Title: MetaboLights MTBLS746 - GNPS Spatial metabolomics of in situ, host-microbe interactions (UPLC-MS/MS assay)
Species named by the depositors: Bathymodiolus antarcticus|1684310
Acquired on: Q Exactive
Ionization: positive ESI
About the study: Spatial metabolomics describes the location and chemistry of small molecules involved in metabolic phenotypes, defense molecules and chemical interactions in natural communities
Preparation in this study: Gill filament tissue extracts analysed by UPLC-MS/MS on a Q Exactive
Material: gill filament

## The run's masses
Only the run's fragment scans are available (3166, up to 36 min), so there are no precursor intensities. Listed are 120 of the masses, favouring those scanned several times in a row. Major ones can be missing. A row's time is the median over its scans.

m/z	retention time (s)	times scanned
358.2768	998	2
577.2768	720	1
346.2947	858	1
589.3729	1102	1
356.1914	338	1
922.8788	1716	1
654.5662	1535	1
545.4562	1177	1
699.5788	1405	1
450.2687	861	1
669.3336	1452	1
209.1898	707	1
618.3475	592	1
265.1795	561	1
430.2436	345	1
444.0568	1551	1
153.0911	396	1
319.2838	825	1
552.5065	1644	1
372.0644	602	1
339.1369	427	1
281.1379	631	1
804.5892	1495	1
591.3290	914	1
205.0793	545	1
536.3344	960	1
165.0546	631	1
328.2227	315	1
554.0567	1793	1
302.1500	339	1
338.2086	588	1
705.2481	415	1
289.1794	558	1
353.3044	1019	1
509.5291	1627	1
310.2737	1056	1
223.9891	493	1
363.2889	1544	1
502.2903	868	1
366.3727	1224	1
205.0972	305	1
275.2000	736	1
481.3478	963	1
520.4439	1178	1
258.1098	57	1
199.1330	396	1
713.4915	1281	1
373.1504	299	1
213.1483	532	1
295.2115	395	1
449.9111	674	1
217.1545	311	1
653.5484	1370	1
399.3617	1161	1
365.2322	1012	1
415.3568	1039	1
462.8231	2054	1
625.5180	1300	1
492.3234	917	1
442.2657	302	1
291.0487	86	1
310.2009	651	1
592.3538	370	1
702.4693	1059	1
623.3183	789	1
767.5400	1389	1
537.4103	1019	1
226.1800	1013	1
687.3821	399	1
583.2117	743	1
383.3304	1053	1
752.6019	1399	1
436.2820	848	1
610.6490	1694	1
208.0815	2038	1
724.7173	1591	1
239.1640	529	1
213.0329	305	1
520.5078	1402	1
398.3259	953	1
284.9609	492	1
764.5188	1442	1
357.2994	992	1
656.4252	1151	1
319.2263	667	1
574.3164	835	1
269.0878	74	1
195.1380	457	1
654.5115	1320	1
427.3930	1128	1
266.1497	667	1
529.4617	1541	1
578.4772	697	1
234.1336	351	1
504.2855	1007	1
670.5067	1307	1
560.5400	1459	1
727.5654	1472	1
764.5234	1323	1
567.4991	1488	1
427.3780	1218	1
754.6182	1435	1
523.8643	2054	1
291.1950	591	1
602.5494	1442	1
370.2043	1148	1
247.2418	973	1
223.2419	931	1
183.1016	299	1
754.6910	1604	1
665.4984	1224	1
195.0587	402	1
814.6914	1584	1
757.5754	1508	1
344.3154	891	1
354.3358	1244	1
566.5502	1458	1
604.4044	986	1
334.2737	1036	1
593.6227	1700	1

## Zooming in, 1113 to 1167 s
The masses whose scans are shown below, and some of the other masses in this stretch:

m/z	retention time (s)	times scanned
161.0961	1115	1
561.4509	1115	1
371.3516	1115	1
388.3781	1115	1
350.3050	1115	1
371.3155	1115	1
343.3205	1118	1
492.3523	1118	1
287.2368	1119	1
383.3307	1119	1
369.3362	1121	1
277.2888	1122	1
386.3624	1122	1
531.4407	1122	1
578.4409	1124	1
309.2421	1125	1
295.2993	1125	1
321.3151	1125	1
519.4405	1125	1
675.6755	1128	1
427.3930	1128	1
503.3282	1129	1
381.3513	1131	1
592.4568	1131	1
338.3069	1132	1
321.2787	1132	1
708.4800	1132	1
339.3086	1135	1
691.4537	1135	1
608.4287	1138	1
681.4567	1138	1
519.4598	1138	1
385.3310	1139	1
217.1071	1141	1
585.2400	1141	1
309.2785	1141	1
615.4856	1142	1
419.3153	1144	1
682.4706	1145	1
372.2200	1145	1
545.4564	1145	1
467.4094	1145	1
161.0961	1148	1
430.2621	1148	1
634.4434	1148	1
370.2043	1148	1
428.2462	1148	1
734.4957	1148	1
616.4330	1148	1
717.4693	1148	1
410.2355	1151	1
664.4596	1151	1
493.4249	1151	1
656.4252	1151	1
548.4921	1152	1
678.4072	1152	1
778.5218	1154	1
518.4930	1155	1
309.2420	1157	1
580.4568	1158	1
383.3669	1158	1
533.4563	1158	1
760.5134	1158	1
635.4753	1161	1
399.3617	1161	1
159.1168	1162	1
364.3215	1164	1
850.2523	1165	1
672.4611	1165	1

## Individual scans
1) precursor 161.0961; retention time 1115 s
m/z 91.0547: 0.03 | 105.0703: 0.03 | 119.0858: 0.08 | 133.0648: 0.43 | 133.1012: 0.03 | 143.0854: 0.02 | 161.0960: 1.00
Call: Composition C11H13O+; not identified further. Estimated probability 1.00.
Annotated peaks:
m/z 91.0547 C7H7+ (loss of C4H6O)
m/z 105.0703 C8H9+ (loss of C3H4O)
m/z 119.0858 C9H11+ (loss of C2H2O)
m/z 133.0648 C9H9O+ (loss of C2H4)
m/z 133.1012 C10H13+ (loss of CO)
m/z 143.0854 C11H11+ (loss of H2O)
m/z 161.0960 precursor

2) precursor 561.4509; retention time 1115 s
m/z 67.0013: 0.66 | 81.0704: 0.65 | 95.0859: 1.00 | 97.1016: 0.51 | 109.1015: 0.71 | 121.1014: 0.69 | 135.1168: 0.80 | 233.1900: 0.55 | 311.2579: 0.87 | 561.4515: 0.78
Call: Ion formula probably C35H61O5+.
Annotated peaks:
m/z 81.0704 C6H9+
m/z 95.0859 C7H11+
m/z 97.1016 C7H13+
m/z 109.1015 C8H13+
m/z 121.1014 C9H13+
m/z 135.1168 C10H15+
m/z 233.1900 C16H25O+
m/z 311.2579 C19H35O3+
m/z 561.4515 precursor

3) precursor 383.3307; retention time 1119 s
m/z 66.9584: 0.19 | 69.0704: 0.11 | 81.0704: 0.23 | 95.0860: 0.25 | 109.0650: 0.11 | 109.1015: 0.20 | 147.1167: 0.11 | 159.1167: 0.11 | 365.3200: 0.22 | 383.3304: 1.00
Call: Composition C27H43O+; not identified further. Estimated probability 0.99. Class: Steroids and steroid derivatives.
Annotated peaks:
m/z 69.0704 C5H9+
m/z 81.0704 C6H9+
m/z 95.0860 C7H11+
m/z 109.0650 C7H9O+
m/z 109.1015 C8H13+
m/z 147.1167 C11H15+
m/z 159.1167 C12H15+
m/z 365.3200 C27H41+ (loss of H2O)
m/z 383.3304 precursor
Chance of each structure:
CC(C)CCCC(C)C1CCC2C3=CC=C4CC(=O)CCC4(C)C3CCC21C as [M+H]+ 0.08
CC(C)CCCC(C)C1CCC2C3CC(O)C4=CC(=O)CCC4(C)C3CCC12C as [M+H-H2O]+ 0.06
7-alpha-hydroxy-4-cholesten-3-one, CC(C)CCCC(C)C1CCC2C3C(O)CC4=CC(=O)CCC4(C)C3CCC12C as [M+H-H2O]+ 0.04
CC(C)CCCC(C)C1CCC2C3CC=C4CC(=O)C(O)CC4(C)C3CCC12C as [M+H-H2O]+ 0.04
CC(C)CCCC(C)C1CCC2C3CC=C4CC(=O)CC(O)C4(C)C3CCC12C as [M+H-H2O]+ 0.03
not listed 0.75

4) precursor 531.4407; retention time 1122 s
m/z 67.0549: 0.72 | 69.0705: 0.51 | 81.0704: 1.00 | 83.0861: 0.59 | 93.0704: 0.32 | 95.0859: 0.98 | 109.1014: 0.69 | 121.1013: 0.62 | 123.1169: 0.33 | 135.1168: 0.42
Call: Ion formula probably C34H59O4+. Estimated probability 0.62.
Annotated peaks:
m/z 67.0549 C5H7+
m/z 69.0705 C5H9+
m/z 81.0704 C6H9+
m/z 83.0861 C6H11+
m/z 93.0704 C7H9+
m/z 95.0859 C7H11+
m/z 109.1014 C8H13+
m/z 121.1013 C9H13+
m/z 123.1169 C9H15+
m/z 135.1168 C10H15+

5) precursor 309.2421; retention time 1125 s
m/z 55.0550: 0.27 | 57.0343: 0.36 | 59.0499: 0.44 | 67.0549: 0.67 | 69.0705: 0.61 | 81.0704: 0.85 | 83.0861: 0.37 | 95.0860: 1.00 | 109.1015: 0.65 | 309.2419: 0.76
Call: Composition C19H33O3+; not identified further. Estimated probability 1.00.
Annotated peaks:
m/z 55.0550 C4H7+
m/z 57.0343 C3H5O+
m/z 59.0499 C3H7O+
m/z 67.0549 C5H7+
m/z 69.0705 C5H9+
m/z 81.0704 C6H9+
m/z 83.0861 C6H11+
m/z 95.0860 C7H11+
m/z 109.1015 C8H13+
m/z 309.2419 precursor

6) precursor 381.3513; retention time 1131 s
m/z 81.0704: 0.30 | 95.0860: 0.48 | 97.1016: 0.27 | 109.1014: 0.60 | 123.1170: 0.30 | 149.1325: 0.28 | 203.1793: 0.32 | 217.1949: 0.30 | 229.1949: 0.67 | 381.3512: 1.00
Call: Composition C28H45+; not identified further. Estimated probability 0.98. Class: Steroids and steroid derivatives.
Annotated peaks:
m/z 81.0704 C6H9+
m/z 95.0860 C7H11+
m/z 97.1016 C7H13+
m/z 109.1014 C8H13+
m/z 123.1170 C9H15+
m/z 149.1325 C11H17+
m/z 203.1793 C15H23+
m/z 217.1949 C16H25+
m/z 229.1949 C17H25+
m/z 381.3512 precursor

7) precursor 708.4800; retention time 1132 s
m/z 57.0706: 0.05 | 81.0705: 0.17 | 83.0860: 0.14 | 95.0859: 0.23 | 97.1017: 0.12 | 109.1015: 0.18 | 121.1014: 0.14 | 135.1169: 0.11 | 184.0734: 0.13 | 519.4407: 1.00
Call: Lipid: PG 30:2 (C36H67O10P, [M+NH4]+).
Annotated peaks:
m/z 57.0706 C4H9+
m/z 81.0705 C6H9+
m/z 83.0860 C6H11+
m/z 95.0859 C7H11+
m/z 97.1017 C7H13+
m/z 109.1015 C8H13+
m/z 121.1014 C9H13+
m/z 135.1169 C10H15+
m/z 519.4407 C33H59O4+

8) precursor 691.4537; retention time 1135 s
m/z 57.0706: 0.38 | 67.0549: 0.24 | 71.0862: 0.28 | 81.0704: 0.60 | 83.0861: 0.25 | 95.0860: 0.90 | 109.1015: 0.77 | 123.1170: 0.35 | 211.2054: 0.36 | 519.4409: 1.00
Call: Elutes with scan 7, and together they fit one molecule, C36H67O10P, as [M+NH4]+ there and [M+H]+ here. So this ion is probably C36H68O10P+.
Annotated peaks:
m/z 57.0706 C4H9+
m/z 67.0549 C5H7+
m/z 71.0862 C5H11+
m/z 81.0704 C6H9+
m/z 83.0861 C6H11+
m/z 95.0860 C7H11+
m/z 109.1015 C8H13+
m/z 123.1170 C9H15+
m/z 211.2054 C14H27O+
m/z 519.4409 C33H59O4+

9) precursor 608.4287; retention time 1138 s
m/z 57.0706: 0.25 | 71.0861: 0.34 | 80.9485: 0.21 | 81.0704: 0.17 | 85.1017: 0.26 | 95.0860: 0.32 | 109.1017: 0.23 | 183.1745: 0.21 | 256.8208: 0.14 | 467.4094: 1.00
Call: Composition C31H63NO8P+; not identified further. Estimated probability 1.00. Class: Glycerophospholipids.
Annotated peaks:
m/z 57.0706 C4H9+
m/z 71.0861 C5H11+
m/z 81.0704 C6H9+
m/z 85.1017 C6H13+
m/z 95.0860 C7H11+
m/z 109.1017 C8H13+
m/z 183.1745 C12H23O+
m/z 467.4094 C29H55O4+

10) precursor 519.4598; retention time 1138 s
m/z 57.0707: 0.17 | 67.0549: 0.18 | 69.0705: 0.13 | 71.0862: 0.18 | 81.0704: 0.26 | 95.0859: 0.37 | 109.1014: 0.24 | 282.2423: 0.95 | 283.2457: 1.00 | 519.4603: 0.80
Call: Fragments with one fitting formula: 109.1014 C8H13+, 95.0859 C7H11+, 81.0704 C6H9+, 71.0862 C5H11+, 69.0705 C5H9+.

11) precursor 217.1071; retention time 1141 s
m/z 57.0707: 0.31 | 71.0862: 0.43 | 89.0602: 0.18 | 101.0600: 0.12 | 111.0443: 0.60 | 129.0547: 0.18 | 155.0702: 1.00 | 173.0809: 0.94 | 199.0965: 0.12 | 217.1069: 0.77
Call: Tentatively Lactone G (AA-DEG), O=C1CCCCC(=O)OCCOCCO1 or a related isomer (C10H16O5, [M+H]+). Estimated probability 0.60.
Annotated peaks:
m/z 57.0707 C4H9+
m/z 71.0862 C5H11+
m/z 89.0602 C4H9O2+
m/z 101.0600 C5H9O2+
m/z 111.0443 C6H7O2+
m/z 129.0547 C6H9O3+ (loss of C4H8O2)
m/z 155.0702 C8H11O3+ (loss of C2H6O2)
m/z 173.0809 C8H13O4+ (loss of C2H4O)
m/z 199.0965 C10H15O4+ (loss of H2O)
m/z 217.1069 precursor
Chance of each structure for C10H16O5 [M+H]+:
Lactone G (AA-DEG), O=C1CCCCC(=O)OCCOCCO1 0.30
not listed 0.70

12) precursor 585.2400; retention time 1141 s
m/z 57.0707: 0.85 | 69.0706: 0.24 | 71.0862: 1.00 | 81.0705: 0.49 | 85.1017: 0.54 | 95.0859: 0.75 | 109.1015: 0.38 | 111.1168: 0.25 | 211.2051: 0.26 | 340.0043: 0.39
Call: Fragments with one fitting formula: 111.1168 C8H15+, 109.1015 C8H13+, 95.0859 C7H11+, 85.1017 C6H13+, 81.0705 C6H9+.

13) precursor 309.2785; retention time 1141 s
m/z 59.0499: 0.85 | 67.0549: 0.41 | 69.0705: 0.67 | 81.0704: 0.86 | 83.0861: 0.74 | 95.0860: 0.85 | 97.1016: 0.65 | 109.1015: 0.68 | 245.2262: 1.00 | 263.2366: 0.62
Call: C20H37O2+; most likely C20H36O2 as [M+H]+. No structure assigned. Estimated probability 0.70. Class: Fatty Acyls.
Annotated peaks:
m/z 59.0499 C3H7O+
m/z 67.0549 C5H7+
m/z 69.0705 C5H9+
m/z 81.0704 C6H9+
m/z 83.0861 C6H11+
m/z 95.0860 C7H11+
m/z 97.1016 C7H13+
m/z 109.1015 C8H13+
m/z 245.2262 C18H29+
m/z 263.2366 C18H31O+ (loss of C2H6O)

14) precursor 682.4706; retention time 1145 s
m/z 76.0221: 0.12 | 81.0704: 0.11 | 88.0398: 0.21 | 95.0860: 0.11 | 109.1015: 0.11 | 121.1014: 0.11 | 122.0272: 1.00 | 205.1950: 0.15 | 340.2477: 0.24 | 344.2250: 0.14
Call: Fragments with one fitting formula: 121.1014 C9H13+, 109.1015 C8H13+, 95.0860 C7H11+, 88.0398 C3H6NO2+, 81.0704 C6H9+.

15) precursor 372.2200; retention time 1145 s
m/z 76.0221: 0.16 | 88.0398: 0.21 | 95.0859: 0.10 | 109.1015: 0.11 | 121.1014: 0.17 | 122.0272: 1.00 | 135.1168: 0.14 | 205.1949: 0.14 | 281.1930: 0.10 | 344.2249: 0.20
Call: Composition C19H34NO4S+; not identified further. Estimated probability 0.99. Class: Carboxylic acids and derivatives.
Annotated peaks:
m/z 76.0221 C2H6NS+
m/z 88.0398 C3H6NO2+
m/z 95.0859 C7H11+
m/z 109.1015 C8H13+
m/z 121.1014 C9H13+
m/z 122.0272 C3H8NO2S+
m/z 135.1168 C10H15+
m/z 205.1949 C15H25+

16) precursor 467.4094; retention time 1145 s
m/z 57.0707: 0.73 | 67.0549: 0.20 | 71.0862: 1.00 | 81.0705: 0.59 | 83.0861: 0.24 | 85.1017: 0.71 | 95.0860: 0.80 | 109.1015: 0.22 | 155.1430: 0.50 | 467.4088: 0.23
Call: Ion formula probably C29H55O4+.
Annotated peaks:
m/z 57.0707 C4H9+
m/z 67.0549 C5H7+
m/z 71.0862 C5H11+
m/z 81.0705 C6H9+
m/z 83.0861 C6H11+
m/z 85.1017 C6H13+
m/z 95.0860 C7H11+
m/z 109.1015 C8H13+
m/z 155.1430 C10H19O+
m/z 467.4088 precursor

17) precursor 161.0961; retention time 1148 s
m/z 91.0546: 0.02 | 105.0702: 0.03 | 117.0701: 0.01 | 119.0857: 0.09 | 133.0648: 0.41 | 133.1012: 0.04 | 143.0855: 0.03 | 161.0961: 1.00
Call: Composition C11H13O+; not identified further. Estimated probability 1.00.
Annotated peaks:
m/z 91.0546 C7H7+ (loss of C4H6O)
m/z 105.0702 C8H9+ (loss of C3H4O)
m/z 119.0857 C9H11+ (loss of C2H2O)
m/z 133.0648 C9H9O+ (loss of C2H4)
m/z 133.1012 C10H13+ (loss of CO)
m/z 143.0855 C11H11+ (loss of H2O)
m/z 161.0961 precursor

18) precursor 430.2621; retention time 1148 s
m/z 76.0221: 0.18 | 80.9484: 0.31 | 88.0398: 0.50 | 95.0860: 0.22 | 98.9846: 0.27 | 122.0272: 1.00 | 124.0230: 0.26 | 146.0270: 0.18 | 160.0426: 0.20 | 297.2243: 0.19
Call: Ion formula probably C22H40NO5S+. Estimated probability 0.80.
Annotated peaks:
m/z 76.0221 C2H6NS+
m/z 88.0398 C3H6NO2+
m/z 95.0860 C7H11+
m/z 122.0272 C3H8NO2S+
m/z 146.0270 C5H8NO2S+
m/z 160.0426 C6H10NO2S+

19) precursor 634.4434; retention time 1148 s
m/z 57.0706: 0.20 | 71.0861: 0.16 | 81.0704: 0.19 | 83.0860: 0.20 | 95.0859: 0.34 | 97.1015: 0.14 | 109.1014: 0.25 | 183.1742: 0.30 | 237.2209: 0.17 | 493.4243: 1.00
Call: Level 3: PE 28:1 | C33H64NO8P | [M+H]+.
Annotated peaks:
m/z 57.0706 C4H9+
m/z 71.0861 C5H11+
m/z 81.0704 C6H9+
m/z 83.0860 C6H11+
m/z 95.0859 C7H11+
m/z 97.1015 C7H13+
m/z 109.1014 C8H13+
m/z 183.1742 C12H23O+
m/z 237.2209 C16H29O+

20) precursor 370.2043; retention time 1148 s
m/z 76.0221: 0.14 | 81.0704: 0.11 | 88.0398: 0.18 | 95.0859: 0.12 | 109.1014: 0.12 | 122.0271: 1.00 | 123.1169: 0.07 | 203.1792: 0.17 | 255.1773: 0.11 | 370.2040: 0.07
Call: Composition C19H32NO4S+; not identified further. Estimated probability 0.94. Class: Carboxylic acids and derivatives.
Annotated peaks:
m/z 76.0221 C2H6NS+
m/z 81.0704 C6H9+
m/z 88.0398 C3H6NO2+
m/z 95.0859 C7H11+
m/z 109.1014 C8H13+
m/z 122.0271 C3H8NO2S+
m/z 123.1169 C9H15+
m/z 203.1792 C15H23+
m/z 255.1773 C15H27OS+
m/z 370.2040 precursor

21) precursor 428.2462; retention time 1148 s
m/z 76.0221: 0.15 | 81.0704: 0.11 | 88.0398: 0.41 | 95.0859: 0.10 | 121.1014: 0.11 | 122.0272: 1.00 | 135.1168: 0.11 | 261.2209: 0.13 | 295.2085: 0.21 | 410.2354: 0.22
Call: Candidate ion formulas, none certain: C22H38NO5S+ 0.75. Top candidate: [M+H]+ of C22H37NO5S. Under C22H38NO5S+: fragment formulas: 261.2209 C18H29O+, 135.1168 C10H15+, 122.0272 C3H8NO2S+, 121.1014 C9H13+, 95.0859 C7H11+, 88.0398 C3H6NO2+, 81.0704 C6H9+, 76.0221 C2H6NS+.

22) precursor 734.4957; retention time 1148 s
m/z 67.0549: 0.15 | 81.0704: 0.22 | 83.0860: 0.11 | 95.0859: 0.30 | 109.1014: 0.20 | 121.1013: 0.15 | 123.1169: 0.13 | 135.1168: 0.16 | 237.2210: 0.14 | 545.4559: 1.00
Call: PG 32:3, C38H69O10P, [M+NH4]+; phosphatidylglycerol (or its isomer BMP) by its class-specific fragments.
Annotated peaks:
m/z 67.0549 C5H7+
m/z 81.0704 C6H9+
m/z 83.0860 C6H11+
m/z 95.0859 C7H11+
m/z 109.1014 C8H13+
m/z 121.1013 C9H13+
m/z 123.1169 C9H15+
m/z 135.1168 C10H15+
m/z 237.2210 C16H29O+

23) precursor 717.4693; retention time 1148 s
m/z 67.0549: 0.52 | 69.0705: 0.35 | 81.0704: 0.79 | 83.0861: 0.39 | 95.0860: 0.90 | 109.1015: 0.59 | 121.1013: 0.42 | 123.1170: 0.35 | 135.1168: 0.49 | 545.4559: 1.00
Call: Comes out with scan 22, and the two masses fit one molecule, C38H69O10P, as [M+NH4]+ there and [M+H]+ here. The ion is then C38H70O10P+.
Annotated peaks:
m/z 67.0549 C5H7+
m/z 69.0705 C5H9+
m/z 81.0704 C6H9+
m/z 83.0861 C6H11+
m/z 95.0860 C7H11+
m/z 109.1015 C8H13+
m/z 121.1013 C9H13+
m/z 123.1170 C9H15+
m/z 135.1168 C10H15+
m/z 545.4559 C35H61O4+

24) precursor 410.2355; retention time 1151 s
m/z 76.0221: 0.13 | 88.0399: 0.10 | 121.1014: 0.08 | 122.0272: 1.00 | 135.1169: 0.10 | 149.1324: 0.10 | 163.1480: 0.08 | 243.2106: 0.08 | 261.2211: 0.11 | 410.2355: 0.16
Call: Ion formula probably C22H36NO4S+. Estimated probability 0.70.
Annotated peaks:
m/z 76.0221 C2H6NS+
m/z 88.0399 C3H6NO2+
m/z 121.1014 C9H13+
m/z 122.0272 C3H8NO2S+
m/z 135.1169 C10H15+
m/z 149.1324 C11H17+
m/z 163.1480 C12H19+
m/z 243.2106 C18H27+
m/z 261.2211 C18H29O+
m/z 410.2355 precursor

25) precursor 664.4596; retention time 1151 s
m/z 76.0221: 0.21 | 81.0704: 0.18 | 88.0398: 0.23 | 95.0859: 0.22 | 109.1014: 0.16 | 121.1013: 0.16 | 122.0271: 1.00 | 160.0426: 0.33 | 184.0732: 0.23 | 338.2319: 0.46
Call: Fragments with one fitting formula: 121.1013 C9H13+, 109.1014 C8H13+, 95.0859 C7H11+, 88.0398 C3H6NO2+, 81.0704 C6H9+.

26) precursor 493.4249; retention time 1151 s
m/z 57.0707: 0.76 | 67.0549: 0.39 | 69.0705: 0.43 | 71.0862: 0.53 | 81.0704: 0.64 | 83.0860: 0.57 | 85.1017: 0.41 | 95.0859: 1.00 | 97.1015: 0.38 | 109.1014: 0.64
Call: Composition C31H57O4+; not identified further. Estimated probability 1.00. Class: Glycerolipids.
Annotated peaks:
m/z 57.0707 C4H9+
m/z 67.0549 C5H7+
m/z 69.0705 C5H9+
m/z 71.0862 C5H11+
m/z 81.0704 C6H9+
m/z 83.0860 C6H11+
m/z 85.1017 C6H13+
m/z 95.0859 C7H11+
m/z 97.1015 C7H13+
m/z 109.1014 C8H13+

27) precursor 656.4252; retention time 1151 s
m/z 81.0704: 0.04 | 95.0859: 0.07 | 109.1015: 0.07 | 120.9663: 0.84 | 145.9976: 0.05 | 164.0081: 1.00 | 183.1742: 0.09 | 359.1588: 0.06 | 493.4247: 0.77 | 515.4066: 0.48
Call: Elutes with scan 19, and the two masses fit one molecule, C33H64NO8P, as [M+H]+ there and [M+Na]+ here. The ion is then C33H64NNaO8P+.
Annotated peaks:
m/z 81.0704 C6H9+
m/z 95.0859 C7H11+
m/z 109.1015 C8H13+
m/z 145.9976 C2H6NNaO3P+
m/z 164.0081 C2H8NNaO4P+
m/z 183.1742 C12H23O+
m/z 515.4066 C31H56NaO4+

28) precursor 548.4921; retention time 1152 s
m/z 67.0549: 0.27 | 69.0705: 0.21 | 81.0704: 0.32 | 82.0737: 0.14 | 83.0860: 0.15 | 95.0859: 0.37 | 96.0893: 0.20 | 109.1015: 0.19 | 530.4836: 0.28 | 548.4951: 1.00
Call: Precursor loses H2O to 530.4836. Fragments with one fitting formula: 109.1015 C8H13+, 95.0859 C7H11+, 83.0860 C6H11+, 81.0704 C6H9+, 69.0705 C5H9+, 67.0549 C5H7+.

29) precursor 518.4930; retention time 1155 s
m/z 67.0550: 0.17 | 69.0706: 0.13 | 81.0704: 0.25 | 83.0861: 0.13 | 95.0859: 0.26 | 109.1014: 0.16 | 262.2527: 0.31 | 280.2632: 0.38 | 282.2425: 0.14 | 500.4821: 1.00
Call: Composition C34H64NO2+; not identified further. Estimated probability 0.93.
Annotated peaks:
m/z 67.0550 C5H7+
m/z 69.0706 C5H9+
m/z 81.0704 C6H9+
m/z 83.0861 C6H11+
m/z 95.0859 C7H11+
m/z 109.1014 C8H13+
m/z 262.2527 C18H32N+
m/z 280.2632 C18H34NO+
m/z 282.2425 C17H32NO2+
m/z 500.4821 C34H62NO+ (loss of H2O)

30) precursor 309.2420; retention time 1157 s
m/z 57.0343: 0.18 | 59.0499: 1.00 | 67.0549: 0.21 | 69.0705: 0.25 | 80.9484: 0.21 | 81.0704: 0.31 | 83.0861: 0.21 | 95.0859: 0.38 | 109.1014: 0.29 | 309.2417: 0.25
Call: Composition C19H33O3+; not identified further. Estimated probability 1.00.
Annotated peaks:
m/z 57.0343 C3H5O+
m/z 59.0499 C3H7O+
m/z 67.0549 C5H7+
m/z 69.0705 C5H9+
m/z 81.0704 C6H9+
m/z 83.0861 C6H11+
m/z 95.0859 C7H11+
m/z 109.1014 C8H13+
m/z 309.2417 precursor

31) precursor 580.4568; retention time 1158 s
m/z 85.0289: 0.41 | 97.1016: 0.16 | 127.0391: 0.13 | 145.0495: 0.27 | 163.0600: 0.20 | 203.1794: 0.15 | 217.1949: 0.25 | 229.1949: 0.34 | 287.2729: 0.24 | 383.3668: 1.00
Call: C34H62NO6+; most likely C34H58O6 as [M+NH4]+. No structure assigned. Estimated probability 0.74.
Annotated peaks:
m/z 85.0289 C4H5O2+
m/z 97.1016 C7H13+
m/z 127.0391 C6H7O3+
m/z 145.0495 C6H9O4+
m/z 163.0600 C6H11O5+
m/z 203.1794 C15H23+
m/z 217.1949 C16H25+
m/z 229.1949 C17H25+

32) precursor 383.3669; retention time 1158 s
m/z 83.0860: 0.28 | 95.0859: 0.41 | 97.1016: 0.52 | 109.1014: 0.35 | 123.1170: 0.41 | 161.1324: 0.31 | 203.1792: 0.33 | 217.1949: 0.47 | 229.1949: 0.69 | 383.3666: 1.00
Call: Composition C28H47+; not identified further. Estimated probability 0.97.
Annotated peaks:
m/z 83.0860 C6H11+
m/z 95.0859 C7H11+
m/z 97.1016 C7H13+
m/z 109.1014 C8H13+
m/z 123.1170 C9H15+
m/z 161.1324 C12H17+
m/z 203.1792 C15H23+
m/z 217.1949 C16H25+
m/z 229.1949 C17H25+
m/z 383.3666 precursor

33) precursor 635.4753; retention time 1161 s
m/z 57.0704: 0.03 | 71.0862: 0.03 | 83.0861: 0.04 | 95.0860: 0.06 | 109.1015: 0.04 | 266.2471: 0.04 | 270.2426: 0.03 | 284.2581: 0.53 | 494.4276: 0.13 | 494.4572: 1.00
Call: Tentatively the lipid PE-Cer 31:1;O3 (C33H67N2O7P, [M+H]+). Estimated probability 0.69.
Annotated peaks:
m/z 95.0860 C7H11+
m/z 109.1015 C8H13+
m/z 284.2581 C17H34NO2+
m/z 494.4572 C31H60NO3+

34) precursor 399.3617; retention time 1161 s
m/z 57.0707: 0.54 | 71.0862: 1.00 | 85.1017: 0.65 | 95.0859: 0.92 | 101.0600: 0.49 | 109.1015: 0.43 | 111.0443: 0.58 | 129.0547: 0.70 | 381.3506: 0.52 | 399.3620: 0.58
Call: Composition C28H47O+; not identified further. Estimated probability 0.99.
Annotated peaks:
m/z 57.0707 C4H9+
m/z 71.0862 C5H11+
m/z 85.1017 C6H13+
m/z 95.0859 C7H11+
m/z 109.1015 C8H13+
m/z 399.3620 precursor
Chance of each structure for C28H46O [M+H]+:
ergosta-5,7-dien-3betabeta-ol, CC(C)C(C)CCC(C)C1CCC2C3=CC=C4CC(O)CCC4(C)C3CCC21C 0.08
22-Dihydroergocalciferol, C=C1CCC(O)CC1=CC=C1CCCC2(C)C1CCC2C(C)CCC(C)C(C)C 0.07
4alpha-methyl-5alpha-cholest-7-en-3-one, CC(C)CCCC(C)C1CCC2C3=CCC4C(C)C(=O)CCC4(C)C3CCC21C 0.04
not listed 0.81

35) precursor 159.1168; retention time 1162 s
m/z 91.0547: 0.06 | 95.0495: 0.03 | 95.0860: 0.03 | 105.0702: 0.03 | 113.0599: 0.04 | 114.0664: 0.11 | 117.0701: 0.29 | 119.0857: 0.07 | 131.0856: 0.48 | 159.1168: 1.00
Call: Composition C12H15+; not identified further. Estimated probability 0.97.
Annotated peaks:
m/z 91.0547 C7H7+ (loss of C5H8)
m/z 95.0860 C7H11+ (loss of C5H4)
m/z 105.0702 C8H9+ (loss of C4H6)
m/z 117.0701 C9H9+ (loss of C3H6)
m/z 119.0857 C9H11+ (loss of C3H4)
m/z 131.0856 C10H11+ (loss of C2H4)
m/z 159.1168 precursor

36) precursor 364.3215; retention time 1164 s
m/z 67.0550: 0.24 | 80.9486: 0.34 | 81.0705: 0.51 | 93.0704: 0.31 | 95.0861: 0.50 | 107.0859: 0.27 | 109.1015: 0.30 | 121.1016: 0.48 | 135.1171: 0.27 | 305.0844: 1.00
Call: C23H42NO2+; most likely C23H38O2 as [M+NH4]+. No structure assigned. Estimated probability 0.82.
Annotated peaks:
m/z 67.0550 C5H7+
m/z 81.0705 C6H9+
m/z 93.0704 C7H9+
m/z 95.0861 C7H11+
m/z 107.0859 C8H11+
m/z 109.1015 C8H13+
m/z 121.1016 C9H13+
m/z 135.1171 C10H15+

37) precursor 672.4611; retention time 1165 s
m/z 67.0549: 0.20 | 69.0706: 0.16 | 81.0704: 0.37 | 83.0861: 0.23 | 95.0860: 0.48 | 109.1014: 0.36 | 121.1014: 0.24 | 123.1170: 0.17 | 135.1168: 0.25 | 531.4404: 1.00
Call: Composition C36H67NO8P+; not identified further. Estimated probability 0.98.
Annotated peaks:
m/z 67.0549 C5H7+
m/z 69.0706 C5H9+
m/z 81.0704 C6H9+
m/z 83.0861 C6H11+
m/z 95.0860 C7H11+
m/z 109.1014 C8H13+
m/z 121.1014 C9H13+
m/z 123.1170 C9H15+
m/z 135.1168 C10H15+
m/z 531.4404 C34H59O4+

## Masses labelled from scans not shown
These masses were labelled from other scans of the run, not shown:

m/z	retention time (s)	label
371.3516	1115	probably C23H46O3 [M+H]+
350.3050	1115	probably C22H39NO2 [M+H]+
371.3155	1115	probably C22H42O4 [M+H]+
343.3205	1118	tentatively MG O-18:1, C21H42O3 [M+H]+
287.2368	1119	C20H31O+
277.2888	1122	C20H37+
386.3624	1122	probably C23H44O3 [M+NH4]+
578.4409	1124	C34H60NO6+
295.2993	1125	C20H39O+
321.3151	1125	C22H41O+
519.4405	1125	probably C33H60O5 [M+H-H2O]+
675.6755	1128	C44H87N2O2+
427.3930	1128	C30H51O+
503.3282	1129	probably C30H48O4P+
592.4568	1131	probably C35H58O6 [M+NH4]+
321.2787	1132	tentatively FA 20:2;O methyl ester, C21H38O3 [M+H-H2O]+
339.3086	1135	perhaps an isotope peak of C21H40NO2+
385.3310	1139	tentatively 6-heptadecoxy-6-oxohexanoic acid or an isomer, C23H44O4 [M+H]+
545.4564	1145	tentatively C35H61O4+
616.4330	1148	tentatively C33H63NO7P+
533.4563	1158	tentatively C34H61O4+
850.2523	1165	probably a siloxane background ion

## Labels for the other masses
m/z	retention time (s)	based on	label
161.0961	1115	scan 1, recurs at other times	C11H13O+ (perhaps background, or a peak's tail)
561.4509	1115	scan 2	tentatively C35H61O5+
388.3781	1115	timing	probably [M+NH4]+ of the molecule that gives 371.3516 (C23H46O3)
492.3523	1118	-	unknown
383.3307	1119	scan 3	C27H43O+
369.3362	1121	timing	probably [M+H]+ of the molecule that gives 386.3624 (C23H44O3)
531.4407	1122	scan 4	tentatively C34H59O4+
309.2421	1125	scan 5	C19H33O3+
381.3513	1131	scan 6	C28H45+
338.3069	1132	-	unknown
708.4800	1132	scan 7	PG 30:2 or its isomer BMP, C36H67O10P [M+NH4]+
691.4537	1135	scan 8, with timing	probably [M+H]+ of the molecule that gives 708.4800 (PG 30:2 or its isomer BMP)
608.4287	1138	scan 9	C31H63NO8P+
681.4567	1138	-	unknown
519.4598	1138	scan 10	unknown
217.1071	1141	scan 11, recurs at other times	tentatively Lactone G (AA-DEG) or an isomer, C10H16O5 [M+H]+, usually a lab contaminant (perhaps background, or a peak's tail)
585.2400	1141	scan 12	unknown
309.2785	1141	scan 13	probably C20H36O2 [M+H]+
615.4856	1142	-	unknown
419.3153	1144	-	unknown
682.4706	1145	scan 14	unknown
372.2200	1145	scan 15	C19H34NO4S+
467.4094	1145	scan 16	tentatively C29H55O4+
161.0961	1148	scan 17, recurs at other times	C11H13O+ (perhaps background, or a peak's tail)
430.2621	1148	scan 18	tentatively C22H40NO5S+
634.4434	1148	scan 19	PE 28:1, C33H64NO8P [M+H]+
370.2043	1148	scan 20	C19H32NO4S+
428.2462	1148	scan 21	unknown
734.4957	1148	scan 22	PG 32:3 or its isomer BMP, C38H69O10P [M+NH4]+
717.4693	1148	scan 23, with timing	probably [M+H]+ of the molecule that gives 734.4957 (PG 32:3 or its isomer BMP)
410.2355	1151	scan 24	tentatively C22H36NO4S+
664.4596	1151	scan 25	unknown
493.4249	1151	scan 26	C31H57O4+
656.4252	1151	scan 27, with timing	probably [M+Na]+ of the molecule that gives 634.4434 (PE 28:1)
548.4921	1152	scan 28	unknown
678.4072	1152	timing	probably [M+2Na-H]+ of the molecule that gives 634.4434 (PE 28:1)
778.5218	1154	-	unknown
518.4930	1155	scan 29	C34H64NO2+
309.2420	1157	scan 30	C19H33O3+
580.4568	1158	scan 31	probably C34H58O6 [M+NH4]+
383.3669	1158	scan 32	C28H47+
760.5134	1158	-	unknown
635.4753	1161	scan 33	tentatively PE-Cer 31:1;O3, C33H67N2O7P [M+H]+
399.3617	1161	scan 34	C28H47O+
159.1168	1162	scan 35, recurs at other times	C12H15+ (perhaps background, or a peak's tail)
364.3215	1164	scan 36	probably C23H38O2 [M+NH4]+
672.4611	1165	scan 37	C36H67NO8P+

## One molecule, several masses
- At 1115 s, 2 masses probably come from one molecule, C23H46O3: 371.3516 [M+H]+ and 388.3781 [M+NH4]+.
- At 1122 s, 2 masses probably come from one molecule, C23H44O3: 386.3624 [M+NH4]+ and 369.3362 [M+H]+.
- At 1132 s, 2 masses probably come from one molecule, PG 30:2 or its isomer BMP (C36H67O10P): 708.4800 [M+NH4]+ and 691.4537 [M+H]+.
- At 1148 s, 3 masses probably come from one molecule, PE 28:1 (C33H64NO8P): 634.4434 [M+H]+, 656.4252 [M+Na]+ and 678.4072 [M+2Na-H]+.
- At 1148 s, 2 masses probably come from one molecule, PG 32:3 or its isomer BMP (C38H69O10P): 734.4957 [M+NH4]+ and 717.4693 [M+H]+.